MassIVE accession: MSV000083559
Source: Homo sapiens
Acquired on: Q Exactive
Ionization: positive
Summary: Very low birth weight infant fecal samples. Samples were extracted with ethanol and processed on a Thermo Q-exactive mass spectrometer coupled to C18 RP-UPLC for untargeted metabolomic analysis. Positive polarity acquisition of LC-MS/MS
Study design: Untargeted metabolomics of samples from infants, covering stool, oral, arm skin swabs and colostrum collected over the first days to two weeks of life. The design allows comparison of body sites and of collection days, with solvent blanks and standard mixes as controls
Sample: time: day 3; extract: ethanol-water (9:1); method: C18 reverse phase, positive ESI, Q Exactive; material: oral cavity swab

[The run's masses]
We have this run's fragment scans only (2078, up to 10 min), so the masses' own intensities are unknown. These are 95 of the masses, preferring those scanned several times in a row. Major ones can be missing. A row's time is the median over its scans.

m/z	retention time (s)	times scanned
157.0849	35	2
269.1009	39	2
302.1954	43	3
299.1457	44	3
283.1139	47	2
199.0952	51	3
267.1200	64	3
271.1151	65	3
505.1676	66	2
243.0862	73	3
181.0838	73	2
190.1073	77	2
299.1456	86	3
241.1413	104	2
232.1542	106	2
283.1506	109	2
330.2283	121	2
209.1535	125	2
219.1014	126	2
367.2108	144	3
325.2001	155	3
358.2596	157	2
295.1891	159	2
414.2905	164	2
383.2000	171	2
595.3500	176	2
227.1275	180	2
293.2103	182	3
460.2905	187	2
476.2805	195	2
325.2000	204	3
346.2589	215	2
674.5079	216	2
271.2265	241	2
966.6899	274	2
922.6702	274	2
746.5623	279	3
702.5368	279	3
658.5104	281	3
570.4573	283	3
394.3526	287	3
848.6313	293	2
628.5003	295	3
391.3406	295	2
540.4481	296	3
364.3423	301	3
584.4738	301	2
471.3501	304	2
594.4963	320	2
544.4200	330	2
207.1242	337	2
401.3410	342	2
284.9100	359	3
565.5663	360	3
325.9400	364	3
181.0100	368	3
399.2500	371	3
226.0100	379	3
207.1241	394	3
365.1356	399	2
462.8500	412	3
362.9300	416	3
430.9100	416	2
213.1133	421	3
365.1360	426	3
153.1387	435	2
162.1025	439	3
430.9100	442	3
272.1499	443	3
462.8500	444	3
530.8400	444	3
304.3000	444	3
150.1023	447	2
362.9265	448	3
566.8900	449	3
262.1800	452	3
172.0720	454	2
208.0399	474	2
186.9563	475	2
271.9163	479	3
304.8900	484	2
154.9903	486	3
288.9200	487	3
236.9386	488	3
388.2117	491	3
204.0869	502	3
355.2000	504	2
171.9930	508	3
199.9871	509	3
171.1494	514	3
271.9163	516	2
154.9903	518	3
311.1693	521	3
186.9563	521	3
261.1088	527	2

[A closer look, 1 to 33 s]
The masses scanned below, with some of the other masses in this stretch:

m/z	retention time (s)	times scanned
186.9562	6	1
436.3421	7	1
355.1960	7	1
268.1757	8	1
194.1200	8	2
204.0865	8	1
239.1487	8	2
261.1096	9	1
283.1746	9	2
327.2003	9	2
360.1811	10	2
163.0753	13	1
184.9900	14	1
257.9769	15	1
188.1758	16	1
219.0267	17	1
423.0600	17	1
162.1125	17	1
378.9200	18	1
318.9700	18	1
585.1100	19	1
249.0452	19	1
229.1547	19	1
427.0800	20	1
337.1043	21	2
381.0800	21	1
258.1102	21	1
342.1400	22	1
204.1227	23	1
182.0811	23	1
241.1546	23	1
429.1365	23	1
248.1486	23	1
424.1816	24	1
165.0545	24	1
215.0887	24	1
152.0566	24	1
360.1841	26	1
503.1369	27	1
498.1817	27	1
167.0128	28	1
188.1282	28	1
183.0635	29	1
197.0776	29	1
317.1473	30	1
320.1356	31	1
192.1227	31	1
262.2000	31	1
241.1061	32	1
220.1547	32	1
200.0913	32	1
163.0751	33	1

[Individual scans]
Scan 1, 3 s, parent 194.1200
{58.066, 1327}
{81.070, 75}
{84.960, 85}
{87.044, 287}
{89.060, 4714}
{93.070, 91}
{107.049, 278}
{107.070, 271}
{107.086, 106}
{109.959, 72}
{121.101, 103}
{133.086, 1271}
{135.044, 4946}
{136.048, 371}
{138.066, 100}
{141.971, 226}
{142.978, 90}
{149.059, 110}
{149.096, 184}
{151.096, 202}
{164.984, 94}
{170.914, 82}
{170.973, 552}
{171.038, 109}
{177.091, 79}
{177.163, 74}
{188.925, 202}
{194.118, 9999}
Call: Ion C11H16NO2+, likely [M+H]+ of C11H15NO2; structure open. Estimated probability 0.88.
Annotated peaks:
- m/z 58.066 C3H8N+
- m/z 87.044 C4H7O2+
- m/z 107.049 C7H7O+ (loss of C4H9NO)
- m/z 135.044 C8H7O2+ (loss of C3H9N)
- m/z 194.118 C11H16NO2+ precursor

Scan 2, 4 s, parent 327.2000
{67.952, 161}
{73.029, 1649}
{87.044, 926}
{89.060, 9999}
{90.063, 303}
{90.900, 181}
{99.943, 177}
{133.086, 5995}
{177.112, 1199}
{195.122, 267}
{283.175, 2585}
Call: Tentatively heptaethylene glycol, OCCOCCOCCOCCOCCOCCOCCO (C14H30O8, [M+H]+). Estimated probability 0.59. Class: Organooxygen compounds.
Annotated peaks:
- m/z 73.029 C3H5O2+
- m/z 87.044 C4H7O2+
- m/z 89.060 C4H9O2+
- m/z 133.086 C6H13O3+
- m/z 177.112 C8H17O4+
- m/z 283.175 C12H27O7+ (loss of C2H4O)
Candidates for C14H30O8 [M+H]+, with the chance of each:
- heptaethylene glycol, OCCOCCOCCOCCOCCOCCOCCO: 0.59
- none of these: 0.41

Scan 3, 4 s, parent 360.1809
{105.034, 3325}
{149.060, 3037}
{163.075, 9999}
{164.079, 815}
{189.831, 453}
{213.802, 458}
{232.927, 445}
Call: Tentatively Di(propylene glycol) dibenzoate, CC(COCC(C)OC(=O)c1ccccc1)OC(=O)c1ccccc1 (C20H22O5, [M+NH4]+). Estimated probability 0.61.
Annotated peaks:
- m/z 105.034 C7H5O+
- m/z 149.060 C9H9O2+
- m/z 163.075 C10H11O2+
Candidates for C20H22O5 [M+NH4]+, with the chance of each:
- Di(propylene glycol) dibenzoate, CC(COCC(C)OC(=O)c1ccccc1)OC(=O)c1ccccc1: 0.61
- 2-(2-benzoyloxypropoxy)propyl benzoate, CC(COC(=O)c1ccccc1)OCC(C)OC(=O)c1ccccc1: 0.14
- 2-(1-benzoyloxypropan-2-yloxy)propyl benzoate, CC(COC(=O)c1ccccc1)OC(C)COC(=O)c1ccccc1: 0.06
- 3-(3-benzoyloxypropoxy)propyl benzoate, O=C(OCCCOCCCOC(=O)c1ccccc1)c1ccccc1: 0.04
- none of these: 0.15

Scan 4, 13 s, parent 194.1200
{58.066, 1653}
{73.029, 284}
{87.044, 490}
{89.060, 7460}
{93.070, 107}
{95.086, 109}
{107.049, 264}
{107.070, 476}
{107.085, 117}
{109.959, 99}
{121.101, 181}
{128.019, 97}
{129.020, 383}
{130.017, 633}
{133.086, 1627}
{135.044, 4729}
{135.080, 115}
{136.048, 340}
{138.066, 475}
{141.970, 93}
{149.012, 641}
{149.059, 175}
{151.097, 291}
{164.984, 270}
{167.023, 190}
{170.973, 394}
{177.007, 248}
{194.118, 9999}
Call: Ion C11H16NO2+, likely [M+H]+ of C11H15NO2; structure open. Estimated probability 0.88.
Annotated peaks:
- m/z 58.066 C3H8N+
- m/z 87.044 C4H7O2+
- m/z 135.044 C8H7O2+ (loss of C3H9N)
- m/z 194.118 C11H16NO2+ precursor

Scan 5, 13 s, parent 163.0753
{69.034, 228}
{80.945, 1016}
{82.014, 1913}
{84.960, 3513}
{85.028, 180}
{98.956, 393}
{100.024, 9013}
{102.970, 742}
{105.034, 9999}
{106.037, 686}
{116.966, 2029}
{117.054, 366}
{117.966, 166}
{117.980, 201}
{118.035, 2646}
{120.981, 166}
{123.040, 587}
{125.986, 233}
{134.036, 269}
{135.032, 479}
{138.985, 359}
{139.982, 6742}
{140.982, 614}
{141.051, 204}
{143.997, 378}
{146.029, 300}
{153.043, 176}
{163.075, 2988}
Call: Tentative composition C10H11O2+. Possibly formed in the source. Some main peaks are unassigned, so the spectrum may be mixed.

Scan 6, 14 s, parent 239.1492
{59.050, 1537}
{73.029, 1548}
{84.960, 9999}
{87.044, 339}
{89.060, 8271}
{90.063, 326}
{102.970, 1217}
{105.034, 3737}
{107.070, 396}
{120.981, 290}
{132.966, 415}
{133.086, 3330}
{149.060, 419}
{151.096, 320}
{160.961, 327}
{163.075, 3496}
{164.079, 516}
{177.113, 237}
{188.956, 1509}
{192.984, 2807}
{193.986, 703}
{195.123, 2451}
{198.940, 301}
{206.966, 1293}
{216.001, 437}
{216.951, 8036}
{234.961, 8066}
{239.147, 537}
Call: Tentative composition C10H23O6+. Some main peaks are unassigned, so the spectrum may be mixed.

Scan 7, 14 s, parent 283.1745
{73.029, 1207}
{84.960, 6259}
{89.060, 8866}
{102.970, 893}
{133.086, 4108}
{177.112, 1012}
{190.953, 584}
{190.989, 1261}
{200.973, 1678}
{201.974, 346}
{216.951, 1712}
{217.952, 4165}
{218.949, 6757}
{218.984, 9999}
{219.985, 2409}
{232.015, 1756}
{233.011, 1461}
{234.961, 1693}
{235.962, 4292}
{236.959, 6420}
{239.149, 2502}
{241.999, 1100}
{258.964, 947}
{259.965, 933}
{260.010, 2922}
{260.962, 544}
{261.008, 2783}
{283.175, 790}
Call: The ion is C12H27O7+. Some main peaks are unassigned, so the spectrum may be mixed.

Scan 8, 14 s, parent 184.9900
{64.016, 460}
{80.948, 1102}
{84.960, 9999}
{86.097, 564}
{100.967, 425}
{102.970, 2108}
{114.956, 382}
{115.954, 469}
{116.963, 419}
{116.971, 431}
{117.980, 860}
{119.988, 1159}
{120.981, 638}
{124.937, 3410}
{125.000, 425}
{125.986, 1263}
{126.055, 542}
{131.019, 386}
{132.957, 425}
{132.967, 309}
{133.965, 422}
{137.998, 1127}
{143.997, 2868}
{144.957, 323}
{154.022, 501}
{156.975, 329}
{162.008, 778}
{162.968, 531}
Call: Likely inorganic or metal-containing ion. Estimated probability 0.80.

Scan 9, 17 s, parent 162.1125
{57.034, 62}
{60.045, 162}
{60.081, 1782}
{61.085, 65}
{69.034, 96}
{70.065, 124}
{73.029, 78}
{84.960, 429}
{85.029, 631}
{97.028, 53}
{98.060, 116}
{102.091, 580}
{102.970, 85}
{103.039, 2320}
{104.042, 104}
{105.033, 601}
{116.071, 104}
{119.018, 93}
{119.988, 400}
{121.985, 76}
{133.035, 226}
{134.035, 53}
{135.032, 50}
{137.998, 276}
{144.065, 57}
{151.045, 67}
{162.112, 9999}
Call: The ion is C7H16NO3+. Estimated probability 1.00.
Annotated peaks:
- m/z 60.045 C2H6NO+
- m/z 60.081 C3H10N+
- m/z 69.034 C4H5O+
- m/z 70.065 C4H8N+ (loss of C3H8O3)
- m/z 85.029 C4H5O2+
- m/z 98.060 C5H8NO+
- m/z 102.091 C5H12NO+ (loss of C2H4O2)
- m/z 103.039 C4H7O3+ (loss of C3H9N)
- m/z 116.071 C5H10NO2+ (loss of C2H6O)
- m/z 162.112 C7H16NO3+ precursor

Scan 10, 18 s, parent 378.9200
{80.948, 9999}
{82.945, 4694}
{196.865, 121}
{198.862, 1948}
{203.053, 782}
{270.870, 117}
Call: Likely inorganic or metal-containing ion. Estimated probability 0.65.

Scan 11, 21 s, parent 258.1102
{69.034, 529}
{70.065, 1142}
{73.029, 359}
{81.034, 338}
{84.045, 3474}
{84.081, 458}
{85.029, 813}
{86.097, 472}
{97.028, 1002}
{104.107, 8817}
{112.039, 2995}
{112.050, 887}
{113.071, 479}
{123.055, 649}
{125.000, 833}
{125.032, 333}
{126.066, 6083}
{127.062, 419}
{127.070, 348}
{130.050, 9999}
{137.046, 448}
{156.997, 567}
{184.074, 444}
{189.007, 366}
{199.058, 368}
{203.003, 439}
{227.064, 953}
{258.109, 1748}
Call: Tentative composition C8H21NO6P+. Estimated probability 0.89. Class: Glycerophospholipids.
Annotated peaks:
- m/z 69.034 C4H5O+
- m/z 70.065 C4H8N+
- m/z 84.045 C4H6NO+
- m/z 84.081 C5H10N+
- m/z 85.029 C4H5O2+
- m/z 86.097 C5H12N+
- m/z 97.028 C5H5O2+
- m/z 104.107 C5H14NO+
- m/z 112.039 C5H6NO2+
- m/z 125.000 C2H6O4P+
- m/z 130.050 C5H8NO3+
- m/z 184.074 C5H15NO4P+ (loss of C3H6O2)
- m/z 258.109 C8H21NO6P+ precursor

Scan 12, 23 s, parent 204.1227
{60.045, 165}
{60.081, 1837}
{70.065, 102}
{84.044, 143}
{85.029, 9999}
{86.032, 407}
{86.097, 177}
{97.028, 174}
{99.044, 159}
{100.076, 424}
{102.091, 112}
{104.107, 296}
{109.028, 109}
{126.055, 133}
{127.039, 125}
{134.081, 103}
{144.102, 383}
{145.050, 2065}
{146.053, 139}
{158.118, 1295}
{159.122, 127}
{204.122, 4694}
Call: [M]+, C9H18NO4, CC(=O)OC(CC(=O)O)C[N+](C)(C)C, Acetylcarnitine [level 2]. (Fatty Acyls).
Annotated peaks:
- m/z 60.081 C3H10N+ protonated trimethylamine
- m/z 85.029 C4H5O2+ acylcarnitine marker
- m/z 144.102 C7H14NO2+ (loss of C2H4O2)
- m/z 145.050 C6H9O4+ from *CC(CC(=O)O)OC(C)=O
- m/z 204.122 C9H18NO4+ precursor

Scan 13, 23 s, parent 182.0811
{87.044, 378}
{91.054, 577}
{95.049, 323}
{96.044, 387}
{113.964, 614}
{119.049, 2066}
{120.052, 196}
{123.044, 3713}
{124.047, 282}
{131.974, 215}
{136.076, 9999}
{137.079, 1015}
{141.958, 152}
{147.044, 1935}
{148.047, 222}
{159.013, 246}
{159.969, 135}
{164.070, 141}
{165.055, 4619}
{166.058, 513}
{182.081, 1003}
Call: [M+H]+, C9H11NO3, C(=O)(O)C(N)Cc1ccc(O)cc1, Tyrosine [level 2]. Class: Carboxylic acids and derivatives.
Annotated peaks:
- m/z 91.054 C7H7+ (loss of C2H5NO3)
- m/z 95.049 C6H7O+ (loss of C3H5NO2)
- m/z 119.049 C8H7O+ (loss of CH5NO2)
- m/z 123.044 C7H7O2+ (loss of C2H5NO)
- m/z 136.076 C8H10NO+ (loss of CH2O2)
- m/z 147.044 C9H7O2+ (loss of H2O + NH3)
- m/z 165.055 C9H9O3+ (loss of NH3)
- m/z 182.081 C9H12NO3+ precursor

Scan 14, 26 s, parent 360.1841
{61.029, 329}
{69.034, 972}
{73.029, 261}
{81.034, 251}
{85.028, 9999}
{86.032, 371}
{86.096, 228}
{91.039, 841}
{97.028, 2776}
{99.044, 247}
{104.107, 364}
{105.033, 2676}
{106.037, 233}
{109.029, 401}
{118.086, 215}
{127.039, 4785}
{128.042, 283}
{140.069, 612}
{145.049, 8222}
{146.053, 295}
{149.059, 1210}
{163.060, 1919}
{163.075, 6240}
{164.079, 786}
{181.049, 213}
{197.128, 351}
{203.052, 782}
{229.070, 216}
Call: Tentative composition C13H30NO10+. A better scan would help confirm this. Estimated probability 0.80.
Annotated peaks:
- m/z 69.034 C4H5O+
- m/z 85.028 C4H5O2+
- m/z 91.039 C3H7O3+
- m/z 97.028 C5H5O2+
- m/z 105.033 C7H5O+
- m/z 109.029 C6H5O2+
- m/z 127.039 C6H7O3+
- m/z 145.049 C6H9O4+
- m/z 149.059 C9H9O2+
- m/z 163.060 C6H11O5+
- m/z 163.075 C10H11O2+

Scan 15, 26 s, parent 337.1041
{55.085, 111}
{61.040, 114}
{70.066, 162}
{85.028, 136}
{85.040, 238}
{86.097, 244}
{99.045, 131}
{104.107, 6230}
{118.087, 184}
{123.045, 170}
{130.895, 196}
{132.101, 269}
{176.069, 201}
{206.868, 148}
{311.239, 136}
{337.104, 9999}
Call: Tentative composition C18H18NaO5+. A better scan would help confirm this.

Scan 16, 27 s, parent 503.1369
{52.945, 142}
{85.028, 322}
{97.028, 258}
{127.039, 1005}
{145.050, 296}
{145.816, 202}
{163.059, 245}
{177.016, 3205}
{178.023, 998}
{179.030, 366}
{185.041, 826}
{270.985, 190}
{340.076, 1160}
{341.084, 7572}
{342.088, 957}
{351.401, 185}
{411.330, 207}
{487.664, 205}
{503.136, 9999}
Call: Ion C19H28NaO14+, likely [M+Na]+ of C19H28O14; structure open. Estimated probability 0.98. Class: Organooxygen compounds.
Annotated peaks:
- m/z 85.028 C4H5O2+
- m/z 127.039 C6H7O3+
- m/z 177.016 C7H6NaO4+
- m/z 178.023 C7H7NaO4+•
- m/z 185.041 C6H10NaO5+
- m/z 340.076 C13H17NaO9+•
- m/z 341.084 C13H18NaO9+
- m/z 503.136 C19H28NaO14+ precursor
Candidates for C19H28O14 [M+Na]+, with the chance of each:
- COc1cc(O)cc(OC2OC(CO)C(O)C(O)C2O)c1OC1OC(CO)C(O)C(O)C1O (in silico): 0.11
- COc1c(OC2OC(CO)C(O)C(O)C2O)ccc(OC2OC(CO)C(O)C(O)C2O)c1O (in silico): 0.04
- COc1cc(OC2OC(CO)C(O)C(O)C2O)cc(O)c1OC1OC(CO)C(O)C(O)C1O (in silico): 0.04
- none of these: 0.81

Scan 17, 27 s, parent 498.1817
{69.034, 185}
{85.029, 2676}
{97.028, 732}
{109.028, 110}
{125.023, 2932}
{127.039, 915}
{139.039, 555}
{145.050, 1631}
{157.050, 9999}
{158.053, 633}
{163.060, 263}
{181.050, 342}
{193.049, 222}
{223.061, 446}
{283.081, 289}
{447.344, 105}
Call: Comes out with scan 16, and together they fit one molecule, C19H28O14, as [M+Na]+ there and [M+NH4]+ here. The ion is then C19H32NO14+.
Annotated peaks:
- m/z 69.034 C4H5O+
- m/z 85.029 C4H5O2+
- m/z 97.028 C5H5O2+
- m/z 109.028 C6H5O2+
- m/z 127.039 C6H7O3+
- m/z 139.039 C7H7O3+
- m/z 145.050 C6H9O4+
- m/z 157.050 C7H9O4+
- m/z 163.060 C6H11O5+
- m/z 181.050 C9H9O4+
- m/z 223.061 C11H11O5+

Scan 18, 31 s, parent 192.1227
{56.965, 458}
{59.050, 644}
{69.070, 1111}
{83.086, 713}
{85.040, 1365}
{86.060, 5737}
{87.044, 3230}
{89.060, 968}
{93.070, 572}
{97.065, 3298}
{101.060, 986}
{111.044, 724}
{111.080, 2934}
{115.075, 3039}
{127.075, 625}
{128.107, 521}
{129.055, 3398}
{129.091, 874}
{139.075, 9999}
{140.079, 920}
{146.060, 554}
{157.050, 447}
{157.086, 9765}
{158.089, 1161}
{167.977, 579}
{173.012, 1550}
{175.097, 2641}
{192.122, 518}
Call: The ion is C8H18NO4+. Estimated probability 1.00.
Annotated peaks:
- m/z 59.050 C3H7O+
- m/z 69.070 C5H9+
- m/z 83.086 C6H11+
- m/z 87.044 C4H7O2+
- m/z 89.060 C4H9O2+
- m/z 93.070 C7H9+
- m/z 97.065 C6H9O+
- m/z 101.060 C5H9O2+ (loss of C3H9NO2)
- m/z 111.044 C6H7O2+
- m/z 111.080 C7H11O+
- m/z 115.075 C6H11O2+ (loss of C2H7NO2)
- m/z 127.075 C7H11O2+
- m/z 129.055 C6H9O3+
- m/z 129.091 C7H13O2+ (loss of CH5NO2)
- m/z 139.075 C8H11O2+ (loss of 2 H2O + NH3)
- m/z 157.086 C8H13O3+ (loss of H2O + NH3)
- m/z 175.097 C8H15O4+ (loss of NH3)
- m/z 192.122 C8H18NO4+ precursor

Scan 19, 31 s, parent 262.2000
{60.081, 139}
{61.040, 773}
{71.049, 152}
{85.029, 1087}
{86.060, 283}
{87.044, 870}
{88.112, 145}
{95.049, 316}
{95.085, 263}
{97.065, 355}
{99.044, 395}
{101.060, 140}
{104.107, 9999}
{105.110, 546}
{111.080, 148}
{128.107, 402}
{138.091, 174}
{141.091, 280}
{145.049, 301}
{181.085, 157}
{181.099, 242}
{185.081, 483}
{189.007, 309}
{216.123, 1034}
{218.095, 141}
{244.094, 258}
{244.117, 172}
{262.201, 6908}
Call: Tentative composition C13H28NO4+. Estimated probability 0.53.
Annotated peaks:
- m/z 85.029 C4H5O2+
- m/z 87.044 C4H7O2+
- m/z 104.107 C5H14NO+
- m/z 128.107 C7H14NO+
- m/z 262.201 C13H28NO4+ precursor

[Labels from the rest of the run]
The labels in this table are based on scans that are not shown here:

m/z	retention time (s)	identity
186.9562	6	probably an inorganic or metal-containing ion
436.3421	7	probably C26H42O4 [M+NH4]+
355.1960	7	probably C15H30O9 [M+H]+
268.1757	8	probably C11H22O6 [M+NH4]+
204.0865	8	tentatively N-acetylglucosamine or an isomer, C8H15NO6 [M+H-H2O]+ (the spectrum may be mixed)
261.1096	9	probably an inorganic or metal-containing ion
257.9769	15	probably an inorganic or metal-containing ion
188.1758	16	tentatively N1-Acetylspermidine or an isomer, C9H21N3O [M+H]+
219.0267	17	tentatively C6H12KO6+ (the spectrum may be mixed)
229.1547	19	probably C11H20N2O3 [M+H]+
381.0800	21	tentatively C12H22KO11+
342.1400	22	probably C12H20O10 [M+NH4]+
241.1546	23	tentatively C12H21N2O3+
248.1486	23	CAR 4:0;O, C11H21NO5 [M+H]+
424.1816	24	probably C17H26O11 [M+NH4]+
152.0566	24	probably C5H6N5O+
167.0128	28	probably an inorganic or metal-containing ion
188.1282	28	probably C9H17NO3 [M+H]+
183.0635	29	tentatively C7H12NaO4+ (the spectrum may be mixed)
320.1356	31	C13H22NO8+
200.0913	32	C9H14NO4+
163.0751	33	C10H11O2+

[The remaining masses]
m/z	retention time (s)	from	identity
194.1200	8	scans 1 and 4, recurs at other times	probably C11H15NO2 [M+H]+ (perhaps background, or a peak's tail)
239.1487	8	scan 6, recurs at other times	tentatively C10H23O6+ (the spectrum may be mixed) (perhaps background, or a peak's tail)
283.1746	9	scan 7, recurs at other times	probably C12H27O7+ (the spectrum may be mixed) (perhaps background, or a peak's tail)
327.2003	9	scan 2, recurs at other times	tentatively heptaethylene glycol, C14H30O8 [M+H]+, usually a lab contaminant (perhaps background, or a peak's tail)
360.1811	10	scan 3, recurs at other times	tentatively Di(propylene glycol) dibenzoate, C20H22O5 [M+NH4]+, usually a lab contaminant (perhaps background, or a peak's tail)
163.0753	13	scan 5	tentatively C10H11O2+ (the spectrum may be mixed)
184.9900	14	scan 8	probably an inorganic or metal-containing ion
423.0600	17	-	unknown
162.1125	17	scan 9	C7H16NO3+
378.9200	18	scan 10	probably an inorganic or metal-containing ion
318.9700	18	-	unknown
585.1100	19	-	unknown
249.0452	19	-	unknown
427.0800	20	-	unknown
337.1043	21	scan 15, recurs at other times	tentatively C18H18NaO5+ (perhaps background, or a peak's tail)
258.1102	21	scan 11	tentatively C8H21NO6P+
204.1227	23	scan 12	putatively Acetylcarnitine, C9H18NO4 [M]+
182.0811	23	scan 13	putatively Tyrosine, C9H11NO3 [M+H]+
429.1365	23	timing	probably [M+Na]+ of the molecule that gives 424.1816 (C17H26O11)
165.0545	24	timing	probably [M+H-NH3]+ of the molecule that gives 182.0811 (putatively Tyrosine)
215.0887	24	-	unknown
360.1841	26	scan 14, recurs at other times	tentatively C13H30NO10+ (perhaps background, or a peak's tail)
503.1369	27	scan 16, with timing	probably [M+Na]+ of the molecule that gives 498.1817 (C19H28O14)
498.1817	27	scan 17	probably C19H28O14 [M+NH4]+
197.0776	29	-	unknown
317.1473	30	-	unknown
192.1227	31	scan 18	C8H18NO4+
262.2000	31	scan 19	tentatively C13H28NO4+
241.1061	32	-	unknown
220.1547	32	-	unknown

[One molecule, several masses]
- At 23 s, 2 masses probably come from one molecule, putatively Tyrosine (C9H11NO3): 182.0811 [M+H]+ and 165.0545 [M+H-NH3]+.
- At 24 s, 2 masses probably come from one molecule, C17H26O11: 424.1816 [M+NH4]+ and 429.1365 [M+Na]+.
- At 27 s, 2 masses probably come from one molecule, C19H28O14: 498.1817 [M+NH4]+ and 503.1369 [M+Na]+.